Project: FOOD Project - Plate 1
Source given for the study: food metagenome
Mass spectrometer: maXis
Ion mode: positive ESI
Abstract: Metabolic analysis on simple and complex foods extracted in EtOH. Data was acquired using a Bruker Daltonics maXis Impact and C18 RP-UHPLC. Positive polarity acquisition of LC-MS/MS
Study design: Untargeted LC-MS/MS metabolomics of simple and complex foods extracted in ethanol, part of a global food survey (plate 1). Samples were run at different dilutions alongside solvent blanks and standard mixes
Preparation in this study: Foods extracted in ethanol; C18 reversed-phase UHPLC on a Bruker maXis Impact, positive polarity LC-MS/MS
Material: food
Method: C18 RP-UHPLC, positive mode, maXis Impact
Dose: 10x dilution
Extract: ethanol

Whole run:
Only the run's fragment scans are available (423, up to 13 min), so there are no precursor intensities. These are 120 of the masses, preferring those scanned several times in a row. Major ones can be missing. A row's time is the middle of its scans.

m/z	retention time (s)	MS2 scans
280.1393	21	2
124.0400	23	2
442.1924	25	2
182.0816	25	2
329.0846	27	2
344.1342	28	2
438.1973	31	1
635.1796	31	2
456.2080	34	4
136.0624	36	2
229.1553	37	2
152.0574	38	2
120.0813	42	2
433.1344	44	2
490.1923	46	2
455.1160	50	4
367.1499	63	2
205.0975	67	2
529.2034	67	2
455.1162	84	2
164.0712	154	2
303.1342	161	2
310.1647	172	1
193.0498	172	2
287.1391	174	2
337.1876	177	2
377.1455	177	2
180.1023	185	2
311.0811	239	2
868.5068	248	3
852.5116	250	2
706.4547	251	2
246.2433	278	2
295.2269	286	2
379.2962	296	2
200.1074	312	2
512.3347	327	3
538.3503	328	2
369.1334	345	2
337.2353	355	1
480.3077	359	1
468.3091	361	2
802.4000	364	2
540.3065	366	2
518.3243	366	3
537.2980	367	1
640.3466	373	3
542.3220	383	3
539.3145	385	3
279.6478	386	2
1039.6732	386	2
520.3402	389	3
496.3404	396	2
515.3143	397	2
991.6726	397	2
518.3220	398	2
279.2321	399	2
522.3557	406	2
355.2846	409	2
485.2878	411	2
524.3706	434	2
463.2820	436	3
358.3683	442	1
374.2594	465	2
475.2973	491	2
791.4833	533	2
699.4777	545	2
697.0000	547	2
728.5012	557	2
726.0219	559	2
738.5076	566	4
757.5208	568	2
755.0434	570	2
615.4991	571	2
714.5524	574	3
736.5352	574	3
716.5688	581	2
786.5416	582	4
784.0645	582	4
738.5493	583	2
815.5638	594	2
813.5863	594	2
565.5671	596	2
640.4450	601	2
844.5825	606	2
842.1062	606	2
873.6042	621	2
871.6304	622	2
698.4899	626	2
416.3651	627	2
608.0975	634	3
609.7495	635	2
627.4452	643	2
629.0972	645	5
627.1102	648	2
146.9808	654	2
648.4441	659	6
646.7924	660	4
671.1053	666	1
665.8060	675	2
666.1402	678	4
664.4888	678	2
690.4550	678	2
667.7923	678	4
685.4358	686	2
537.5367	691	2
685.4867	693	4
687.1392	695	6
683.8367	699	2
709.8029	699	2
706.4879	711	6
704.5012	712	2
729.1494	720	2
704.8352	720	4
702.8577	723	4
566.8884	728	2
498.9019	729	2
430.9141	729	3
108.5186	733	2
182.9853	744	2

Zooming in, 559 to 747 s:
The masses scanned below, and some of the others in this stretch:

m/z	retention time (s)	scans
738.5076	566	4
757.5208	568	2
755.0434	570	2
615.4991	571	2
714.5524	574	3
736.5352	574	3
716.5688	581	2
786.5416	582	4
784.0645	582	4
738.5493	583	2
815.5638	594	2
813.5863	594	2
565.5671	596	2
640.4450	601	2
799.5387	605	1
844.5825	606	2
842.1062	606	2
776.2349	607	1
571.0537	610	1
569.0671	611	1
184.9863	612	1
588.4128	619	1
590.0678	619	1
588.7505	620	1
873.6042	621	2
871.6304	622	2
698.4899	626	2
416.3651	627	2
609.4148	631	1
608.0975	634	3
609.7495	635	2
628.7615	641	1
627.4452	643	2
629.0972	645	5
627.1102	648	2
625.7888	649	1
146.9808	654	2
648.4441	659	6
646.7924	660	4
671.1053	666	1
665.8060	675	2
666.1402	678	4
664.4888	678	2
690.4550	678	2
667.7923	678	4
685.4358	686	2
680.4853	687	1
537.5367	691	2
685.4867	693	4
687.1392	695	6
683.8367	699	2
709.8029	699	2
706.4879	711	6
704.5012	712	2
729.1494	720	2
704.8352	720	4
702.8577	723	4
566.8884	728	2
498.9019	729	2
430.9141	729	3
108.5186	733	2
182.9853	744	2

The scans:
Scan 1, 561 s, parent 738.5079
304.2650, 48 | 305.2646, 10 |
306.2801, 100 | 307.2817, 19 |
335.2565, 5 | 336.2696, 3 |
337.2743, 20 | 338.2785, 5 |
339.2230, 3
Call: [M+H]+ of C41H72NO8P; a weak lead is CCC=CCC=CCC=CCCCCCCCC(=O)OCC(O)COP(=O)(O)OCCNC(=O)CCCCCCCC=CCC=CCCCCC or something close to it. Class: Glycerophospholipids.
Annotated peaks:
  m/z 337.2743 C21H37O3+
  m/z 306.2801 C20H36NO+
  m/z 304.2650 C20H34NO+

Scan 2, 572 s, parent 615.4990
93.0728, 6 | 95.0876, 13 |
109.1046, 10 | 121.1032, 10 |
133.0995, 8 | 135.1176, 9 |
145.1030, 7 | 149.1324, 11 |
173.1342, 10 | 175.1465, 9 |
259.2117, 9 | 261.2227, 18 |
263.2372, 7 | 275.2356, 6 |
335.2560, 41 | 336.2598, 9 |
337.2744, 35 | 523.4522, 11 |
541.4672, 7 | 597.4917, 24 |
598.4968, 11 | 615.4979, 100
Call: Neutral losses: H2O to 597.4917. Fragments with one fitting formula: 173.1342 C13H17+, 135.1176 C10H15+.

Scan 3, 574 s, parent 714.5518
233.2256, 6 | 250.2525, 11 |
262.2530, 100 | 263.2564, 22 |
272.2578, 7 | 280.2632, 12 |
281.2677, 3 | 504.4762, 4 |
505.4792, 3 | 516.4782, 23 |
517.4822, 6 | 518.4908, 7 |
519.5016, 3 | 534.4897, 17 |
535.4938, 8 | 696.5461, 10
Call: The ion is C40H76NO9+. A better scan would help confirm this.

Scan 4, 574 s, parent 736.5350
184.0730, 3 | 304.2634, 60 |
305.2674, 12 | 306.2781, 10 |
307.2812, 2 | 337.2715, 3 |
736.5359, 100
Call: Probably HexCer 34:2;O3, C40H75NO9, as [M+Na]+. This ion alone may not settle the call.
Annotated peaks:
  m/z 736.5359 C40H75NNaO9+ precursor
  m/z 306.2781 C18H37NNaO+
  m/z 304.2634 C18H35NNaO+

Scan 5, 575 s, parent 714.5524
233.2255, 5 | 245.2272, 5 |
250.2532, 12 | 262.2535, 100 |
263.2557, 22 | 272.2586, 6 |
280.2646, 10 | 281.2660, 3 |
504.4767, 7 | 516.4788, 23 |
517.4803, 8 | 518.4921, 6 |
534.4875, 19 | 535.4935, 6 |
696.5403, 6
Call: Appears at about the same time as scan 4, and together they fit one molecule, C40H75NO9, as [M+Na]+ there and [M+H]+ here. That would make the ion C40H76NO9+.
Annotated peaks:
  m/z 516.4788 C34H62NO2+
  m/z 280.2646 C18H34NO+
  m/z 262.2535 C18H32N+
  m/z 250.2532 C17H32N+
  m/z 245.2272 C18H29+

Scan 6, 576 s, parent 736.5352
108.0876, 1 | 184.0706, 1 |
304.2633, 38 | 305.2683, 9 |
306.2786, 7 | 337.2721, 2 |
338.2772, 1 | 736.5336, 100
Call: A weak lead: HexCer 34:2;O3, C40H75NO9, [M+Na]+. This ion alone may not settle the call.
Annotated peaks:
  m/z 736.5336 C40H75NNaO9+ precursor
  m/z 337.2721 C19H38NaO3+
  m/z 306.2786 C18H37NNaO+
  m/z 304.2633 C18H35NNaO+

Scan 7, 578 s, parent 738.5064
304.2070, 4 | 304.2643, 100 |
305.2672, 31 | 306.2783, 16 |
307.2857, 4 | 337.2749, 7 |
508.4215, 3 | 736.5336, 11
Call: [M+H]+ of C41H72NO8P; a weak lead is LNAPE 36:5|LNAPE 18:2/N-18:3, CCC=CCC=CCC=CCCCCCCCC(=O)NCCOP(=O)(O)OCC(O)COC(=O)CCCCCCCC=CCC=CCCCCC or something close to it.
Annotated peaks:
  m/z 337.2749 C21H37O3+
  m/z 304.2643 C20H34NO+
  m/z 304.2070 C22H26N+

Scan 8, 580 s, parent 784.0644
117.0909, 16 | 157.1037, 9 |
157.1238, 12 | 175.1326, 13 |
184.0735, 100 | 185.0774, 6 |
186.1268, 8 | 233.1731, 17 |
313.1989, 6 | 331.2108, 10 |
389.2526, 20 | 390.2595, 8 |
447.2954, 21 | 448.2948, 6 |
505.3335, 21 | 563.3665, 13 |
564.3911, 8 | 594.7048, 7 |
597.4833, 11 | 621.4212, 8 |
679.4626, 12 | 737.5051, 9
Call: Fragments with one fitting formula: 157.1238 C9H17O2+.

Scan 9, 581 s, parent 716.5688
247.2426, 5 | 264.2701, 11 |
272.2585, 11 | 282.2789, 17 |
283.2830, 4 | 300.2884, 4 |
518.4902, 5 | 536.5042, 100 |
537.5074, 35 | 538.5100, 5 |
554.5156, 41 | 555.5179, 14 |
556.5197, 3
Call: The ion is C40H78NO9+.

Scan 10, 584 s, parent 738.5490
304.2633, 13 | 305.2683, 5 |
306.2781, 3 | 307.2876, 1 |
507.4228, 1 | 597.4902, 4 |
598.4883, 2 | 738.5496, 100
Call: A weak lead: HexCer 34:1;O3, C40H77NO9, [M+Na]+. This ion alone may not settle the call.
Annotated peaks:
  m/z 738.5496 C40H77NNaO9+ precursor
  m/z 598.4883 C38H64NO4+
  m/z 306.2781 C18H37NNaO+
  m/z 304.2633 C18H35NNaO+

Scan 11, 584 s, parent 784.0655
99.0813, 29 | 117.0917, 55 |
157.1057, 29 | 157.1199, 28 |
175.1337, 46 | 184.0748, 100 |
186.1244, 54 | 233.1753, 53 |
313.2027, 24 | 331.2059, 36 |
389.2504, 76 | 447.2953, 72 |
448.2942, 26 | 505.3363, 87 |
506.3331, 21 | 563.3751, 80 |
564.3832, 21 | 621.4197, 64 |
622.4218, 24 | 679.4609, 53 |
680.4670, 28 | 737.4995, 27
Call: Fragments with one fitting formula: 117.0917 C6H13O2+, 99.0813 C6H11O+.

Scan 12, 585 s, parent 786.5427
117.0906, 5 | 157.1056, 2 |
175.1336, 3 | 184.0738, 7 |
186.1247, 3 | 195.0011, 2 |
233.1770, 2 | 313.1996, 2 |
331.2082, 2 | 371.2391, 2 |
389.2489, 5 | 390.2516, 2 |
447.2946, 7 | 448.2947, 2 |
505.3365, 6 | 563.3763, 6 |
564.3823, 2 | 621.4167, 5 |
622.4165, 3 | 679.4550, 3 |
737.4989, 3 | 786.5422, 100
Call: Not annotated.

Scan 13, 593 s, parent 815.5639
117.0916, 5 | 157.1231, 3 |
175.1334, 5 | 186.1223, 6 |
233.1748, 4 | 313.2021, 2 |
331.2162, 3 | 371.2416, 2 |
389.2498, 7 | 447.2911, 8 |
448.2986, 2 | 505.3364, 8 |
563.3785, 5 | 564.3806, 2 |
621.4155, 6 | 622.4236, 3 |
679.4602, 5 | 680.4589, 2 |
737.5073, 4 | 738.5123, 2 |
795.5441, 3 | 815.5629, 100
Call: Fragments with one fitting formula: 157.1231 C9H17O2+, 117.0916 C6H13O2+.

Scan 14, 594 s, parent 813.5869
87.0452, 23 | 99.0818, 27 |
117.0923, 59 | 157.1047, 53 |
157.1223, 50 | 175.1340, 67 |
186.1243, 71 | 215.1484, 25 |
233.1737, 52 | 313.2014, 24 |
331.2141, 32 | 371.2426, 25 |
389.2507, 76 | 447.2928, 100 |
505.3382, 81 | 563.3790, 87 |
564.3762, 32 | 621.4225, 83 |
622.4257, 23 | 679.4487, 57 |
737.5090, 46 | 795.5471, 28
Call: Fragments with one fitting formula: 117.0923 C6H13O2+, 87.0452 C4H7O2+.

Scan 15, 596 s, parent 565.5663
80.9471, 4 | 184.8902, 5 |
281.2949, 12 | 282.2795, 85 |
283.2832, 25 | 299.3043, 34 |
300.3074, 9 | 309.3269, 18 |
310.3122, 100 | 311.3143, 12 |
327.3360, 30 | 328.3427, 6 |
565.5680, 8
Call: Best ion formula, uncertain: C36H73N2O2+. This spectrum alone may not be enough to confirm it.
Annotated peaks:
  m/z 565.5680 C36H73N2O2+ precursor
  m/z 310.3122 C20H40NO+
  m/z 309.3269 C20H41N2+
  m/z 282.2795 C18H36NO+
Ranked candidates for C36H72N2O2 [M+H]+:
  N-[2-(hexadecanoylamino)ethyl]octadecanamide, CCCCCCCCCCCCCCCCCC(=O)NCCNC(=O)CCCCCCCCCCCCCCC 11%
  CCCCCCCCCCCCCCCC(=O)NCCN(CC)C(=O)CCCCCCCCCCCCCCC (in silico) 5%
  not listed 84%

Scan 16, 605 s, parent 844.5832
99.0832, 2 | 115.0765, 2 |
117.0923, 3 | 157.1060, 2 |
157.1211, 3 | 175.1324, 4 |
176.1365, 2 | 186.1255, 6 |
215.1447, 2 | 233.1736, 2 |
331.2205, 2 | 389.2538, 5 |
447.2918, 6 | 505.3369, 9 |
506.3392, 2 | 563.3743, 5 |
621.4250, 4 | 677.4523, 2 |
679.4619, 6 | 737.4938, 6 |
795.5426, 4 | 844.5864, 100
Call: Fragments with one fitting formula: 117.0923 C6H13O2+, 115.0765 C6H11O2+.

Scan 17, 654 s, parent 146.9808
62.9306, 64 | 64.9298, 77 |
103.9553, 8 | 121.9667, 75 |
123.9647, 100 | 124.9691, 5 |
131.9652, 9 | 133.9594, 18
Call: Reads as inorganic or metal-containing ion.

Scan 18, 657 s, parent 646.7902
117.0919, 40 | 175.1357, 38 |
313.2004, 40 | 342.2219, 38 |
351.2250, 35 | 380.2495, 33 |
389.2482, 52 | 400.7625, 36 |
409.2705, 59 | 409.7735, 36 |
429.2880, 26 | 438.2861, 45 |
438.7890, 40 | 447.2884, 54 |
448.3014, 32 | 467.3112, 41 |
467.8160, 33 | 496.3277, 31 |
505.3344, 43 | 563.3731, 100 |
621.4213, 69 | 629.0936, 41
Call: Fragments with one fitting formula: 117.0919 C6H13O2+.

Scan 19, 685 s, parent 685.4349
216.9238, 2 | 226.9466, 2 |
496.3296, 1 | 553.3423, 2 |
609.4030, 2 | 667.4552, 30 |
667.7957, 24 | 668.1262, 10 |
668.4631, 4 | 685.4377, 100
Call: Best ion formula, uncertain: C42H63NaO4P+. This ion alone may not settle the call.

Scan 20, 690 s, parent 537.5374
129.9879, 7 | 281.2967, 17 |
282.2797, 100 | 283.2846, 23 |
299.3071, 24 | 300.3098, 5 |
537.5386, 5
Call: [M+H]+ of C34H68N2O2; a weak lead is N-[2-(hexadecanoylamino)ethyl]hexadecanamide, CCCCCCCCCCCCCCCC(=O)NCCNC(=O)CCCCCCCCCCCCCCC or something close to it. Class: Fatty Acyls.
Annotated peaks:
  m/z 537.5386 C34H69N2O2+ precursor
  m/z 299.3071 C18H39N2O+
  m/z 282.2797 C18H36NO+
  m/z 281.2967 C18H37N2+

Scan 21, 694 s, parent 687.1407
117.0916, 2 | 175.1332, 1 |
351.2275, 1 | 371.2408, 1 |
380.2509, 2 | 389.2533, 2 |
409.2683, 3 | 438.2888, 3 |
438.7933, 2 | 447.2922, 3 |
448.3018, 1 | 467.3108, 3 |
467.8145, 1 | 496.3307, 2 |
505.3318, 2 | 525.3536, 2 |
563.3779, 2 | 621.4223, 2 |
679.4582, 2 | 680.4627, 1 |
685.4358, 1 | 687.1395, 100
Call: Fragments with one fitting formula: 117.0916 C6H13O2+.

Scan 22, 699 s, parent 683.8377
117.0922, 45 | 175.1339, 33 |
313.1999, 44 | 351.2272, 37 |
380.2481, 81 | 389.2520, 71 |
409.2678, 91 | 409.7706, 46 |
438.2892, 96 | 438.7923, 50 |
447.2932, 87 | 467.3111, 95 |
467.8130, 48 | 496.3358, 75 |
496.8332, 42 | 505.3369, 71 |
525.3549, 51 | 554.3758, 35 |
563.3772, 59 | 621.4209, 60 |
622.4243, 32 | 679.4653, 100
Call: Fragments with one fitting formula: 117.0922 C6H13O2+.

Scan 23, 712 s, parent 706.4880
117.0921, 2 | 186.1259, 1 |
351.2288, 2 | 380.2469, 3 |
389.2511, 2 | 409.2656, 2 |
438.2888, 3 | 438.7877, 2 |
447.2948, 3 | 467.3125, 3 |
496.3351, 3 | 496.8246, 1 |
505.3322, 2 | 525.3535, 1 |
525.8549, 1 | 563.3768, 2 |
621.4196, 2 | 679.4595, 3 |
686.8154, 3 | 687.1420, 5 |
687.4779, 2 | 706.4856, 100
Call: Fragments with one fitting formula: 117.0921 C6H13O2+.

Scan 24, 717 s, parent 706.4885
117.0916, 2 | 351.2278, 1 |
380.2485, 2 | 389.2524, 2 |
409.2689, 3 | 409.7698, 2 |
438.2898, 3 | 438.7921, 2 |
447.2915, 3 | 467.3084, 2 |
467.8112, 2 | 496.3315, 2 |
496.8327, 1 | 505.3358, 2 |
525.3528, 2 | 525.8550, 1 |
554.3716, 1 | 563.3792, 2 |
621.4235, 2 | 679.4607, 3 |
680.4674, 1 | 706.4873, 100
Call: Fragments with one fitting formula: 117.0916 C6H13O2+.

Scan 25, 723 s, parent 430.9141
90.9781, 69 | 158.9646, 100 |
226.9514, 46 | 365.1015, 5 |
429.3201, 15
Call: Reads as salt cluster ion.

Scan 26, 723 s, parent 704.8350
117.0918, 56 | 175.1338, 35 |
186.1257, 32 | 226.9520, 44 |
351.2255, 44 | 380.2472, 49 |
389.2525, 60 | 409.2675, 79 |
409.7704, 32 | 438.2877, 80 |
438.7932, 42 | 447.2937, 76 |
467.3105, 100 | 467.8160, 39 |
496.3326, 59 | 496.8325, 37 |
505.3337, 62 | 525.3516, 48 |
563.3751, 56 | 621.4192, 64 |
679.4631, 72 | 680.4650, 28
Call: Fragments with one fitting formula: 117.0918 C6H13O2+.

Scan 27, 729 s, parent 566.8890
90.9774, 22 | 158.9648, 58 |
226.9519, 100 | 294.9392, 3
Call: Reads as salt cluster ion.

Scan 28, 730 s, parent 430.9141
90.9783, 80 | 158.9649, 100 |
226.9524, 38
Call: Reads as salt cluster ion.

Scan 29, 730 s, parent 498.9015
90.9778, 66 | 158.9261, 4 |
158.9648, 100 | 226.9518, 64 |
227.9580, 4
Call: Reads as salt cluster ion.

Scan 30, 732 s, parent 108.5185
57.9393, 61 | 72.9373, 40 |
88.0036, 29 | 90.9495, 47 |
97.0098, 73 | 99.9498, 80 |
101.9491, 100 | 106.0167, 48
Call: Reads as inorganic or metal-containing ion. A better scan would help confirm this.

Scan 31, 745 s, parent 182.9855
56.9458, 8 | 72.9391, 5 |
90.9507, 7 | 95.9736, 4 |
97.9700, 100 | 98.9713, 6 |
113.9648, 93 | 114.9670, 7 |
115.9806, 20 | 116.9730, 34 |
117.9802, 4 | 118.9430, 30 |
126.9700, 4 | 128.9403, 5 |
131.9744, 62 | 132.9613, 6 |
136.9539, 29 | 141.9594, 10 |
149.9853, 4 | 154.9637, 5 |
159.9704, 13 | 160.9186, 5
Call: Reads as inorganic or metal-containing ion.

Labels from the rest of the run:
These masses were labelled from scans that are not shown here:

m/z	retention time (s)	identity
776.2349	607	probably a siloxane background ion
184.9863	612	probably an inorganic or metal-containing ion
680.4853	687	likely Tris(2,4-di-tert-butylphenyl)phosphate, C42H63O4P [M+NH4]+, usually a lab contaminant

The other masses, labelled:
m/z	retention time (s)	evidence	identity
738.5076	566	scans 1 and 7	tentatively CCC=CCC=CCC=CCCCCCCCC(=O)OCC(O)COP(=O)(O)OCCNC(=O)CCCCCCCC=CCC=CCCCCC or an isomer, C41H72NO8P [M+H]+
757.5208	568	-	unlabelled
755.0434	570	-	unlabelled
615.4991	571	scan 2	unlabelled
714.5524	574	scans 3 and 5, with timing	probably [M+H]+ of the molecule that gives 736.5352 (likely HexCer 34:2;O3)
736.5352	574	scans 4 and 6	likely HexCer 34:2;O3, C40H75NO9 [M+Na]+
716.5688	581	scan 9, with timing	probably [M+H]+ of the molecule that gives 738.5493 (tentatively HexCer 34:1;O3)
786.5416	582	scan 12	unlabelled
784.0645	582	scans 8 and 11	unlabelled
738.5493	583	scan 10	tentatively HexCer 34:1;O3, C40H77NO9 [M+Na]+
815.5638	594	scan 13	unlabelled
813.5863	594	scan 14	unlabelled
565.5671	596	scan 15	tentatively C36H73N2O2+
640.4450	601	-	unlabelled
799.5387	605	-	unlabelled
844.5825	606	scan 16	unlabelled
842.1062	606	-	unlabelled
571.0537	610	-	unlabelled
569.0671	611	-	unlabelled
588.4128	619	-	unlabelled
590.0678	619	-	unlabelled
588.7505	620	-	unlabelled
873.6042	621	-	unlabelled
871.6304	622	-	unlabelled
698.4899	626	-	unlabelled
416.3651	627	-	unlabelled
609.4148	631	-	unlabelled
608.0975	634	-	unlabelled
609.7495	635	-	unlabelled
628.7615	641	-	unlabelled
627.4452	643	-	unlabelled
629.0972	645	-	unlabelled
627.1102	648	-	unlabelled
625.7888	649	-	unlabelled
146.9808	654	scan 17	probably an inorganic or metal-containing ion
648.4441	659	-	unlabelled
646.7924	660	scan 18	unlabelled
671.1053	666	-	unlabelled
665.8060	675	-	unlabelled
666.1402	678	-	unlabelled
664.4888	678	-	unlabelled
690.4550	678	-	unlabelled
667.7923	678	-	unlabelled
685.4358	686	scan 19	tentatively C42H63NaO4P+
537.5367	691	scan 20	tentatively N-[2-(hexadecanoylamino)ethyl]hexadecanamide or an isomer, C34H68N2O2 [M+H]+, usually a lab contaminant
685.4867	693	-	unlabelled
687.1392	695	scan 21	unlabelled
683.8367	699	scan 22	unlabelled
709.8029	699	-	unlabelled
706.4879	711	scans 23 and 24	unlabelled
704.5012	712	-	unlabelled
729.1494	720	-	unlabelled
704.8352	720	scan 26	unlabelled
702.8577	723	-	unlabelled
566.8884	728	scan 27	probably a salt cluster ion
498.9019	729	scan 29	probably a salt cluster ion
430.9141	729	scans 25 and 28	probably a salt cluster ion
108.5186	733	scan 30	probably an inorganic or metal-containing ion
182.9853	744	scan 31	probably an inorganic or metal-containing ion

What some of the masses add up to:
- At 574 s, 2 masses probably come from one molecule, likely HexCer 34:2;O3 (C40H75NO9): 736.5352 [M+Na]+ and 714.5524 [M+H]+.
- At 583 s, 2 masses probably come from one molecule, tentatively HexCer 34:1;O3 (C40H77NO9): 738.5493 [M+Na]+ and 716.5688 [M+H]+.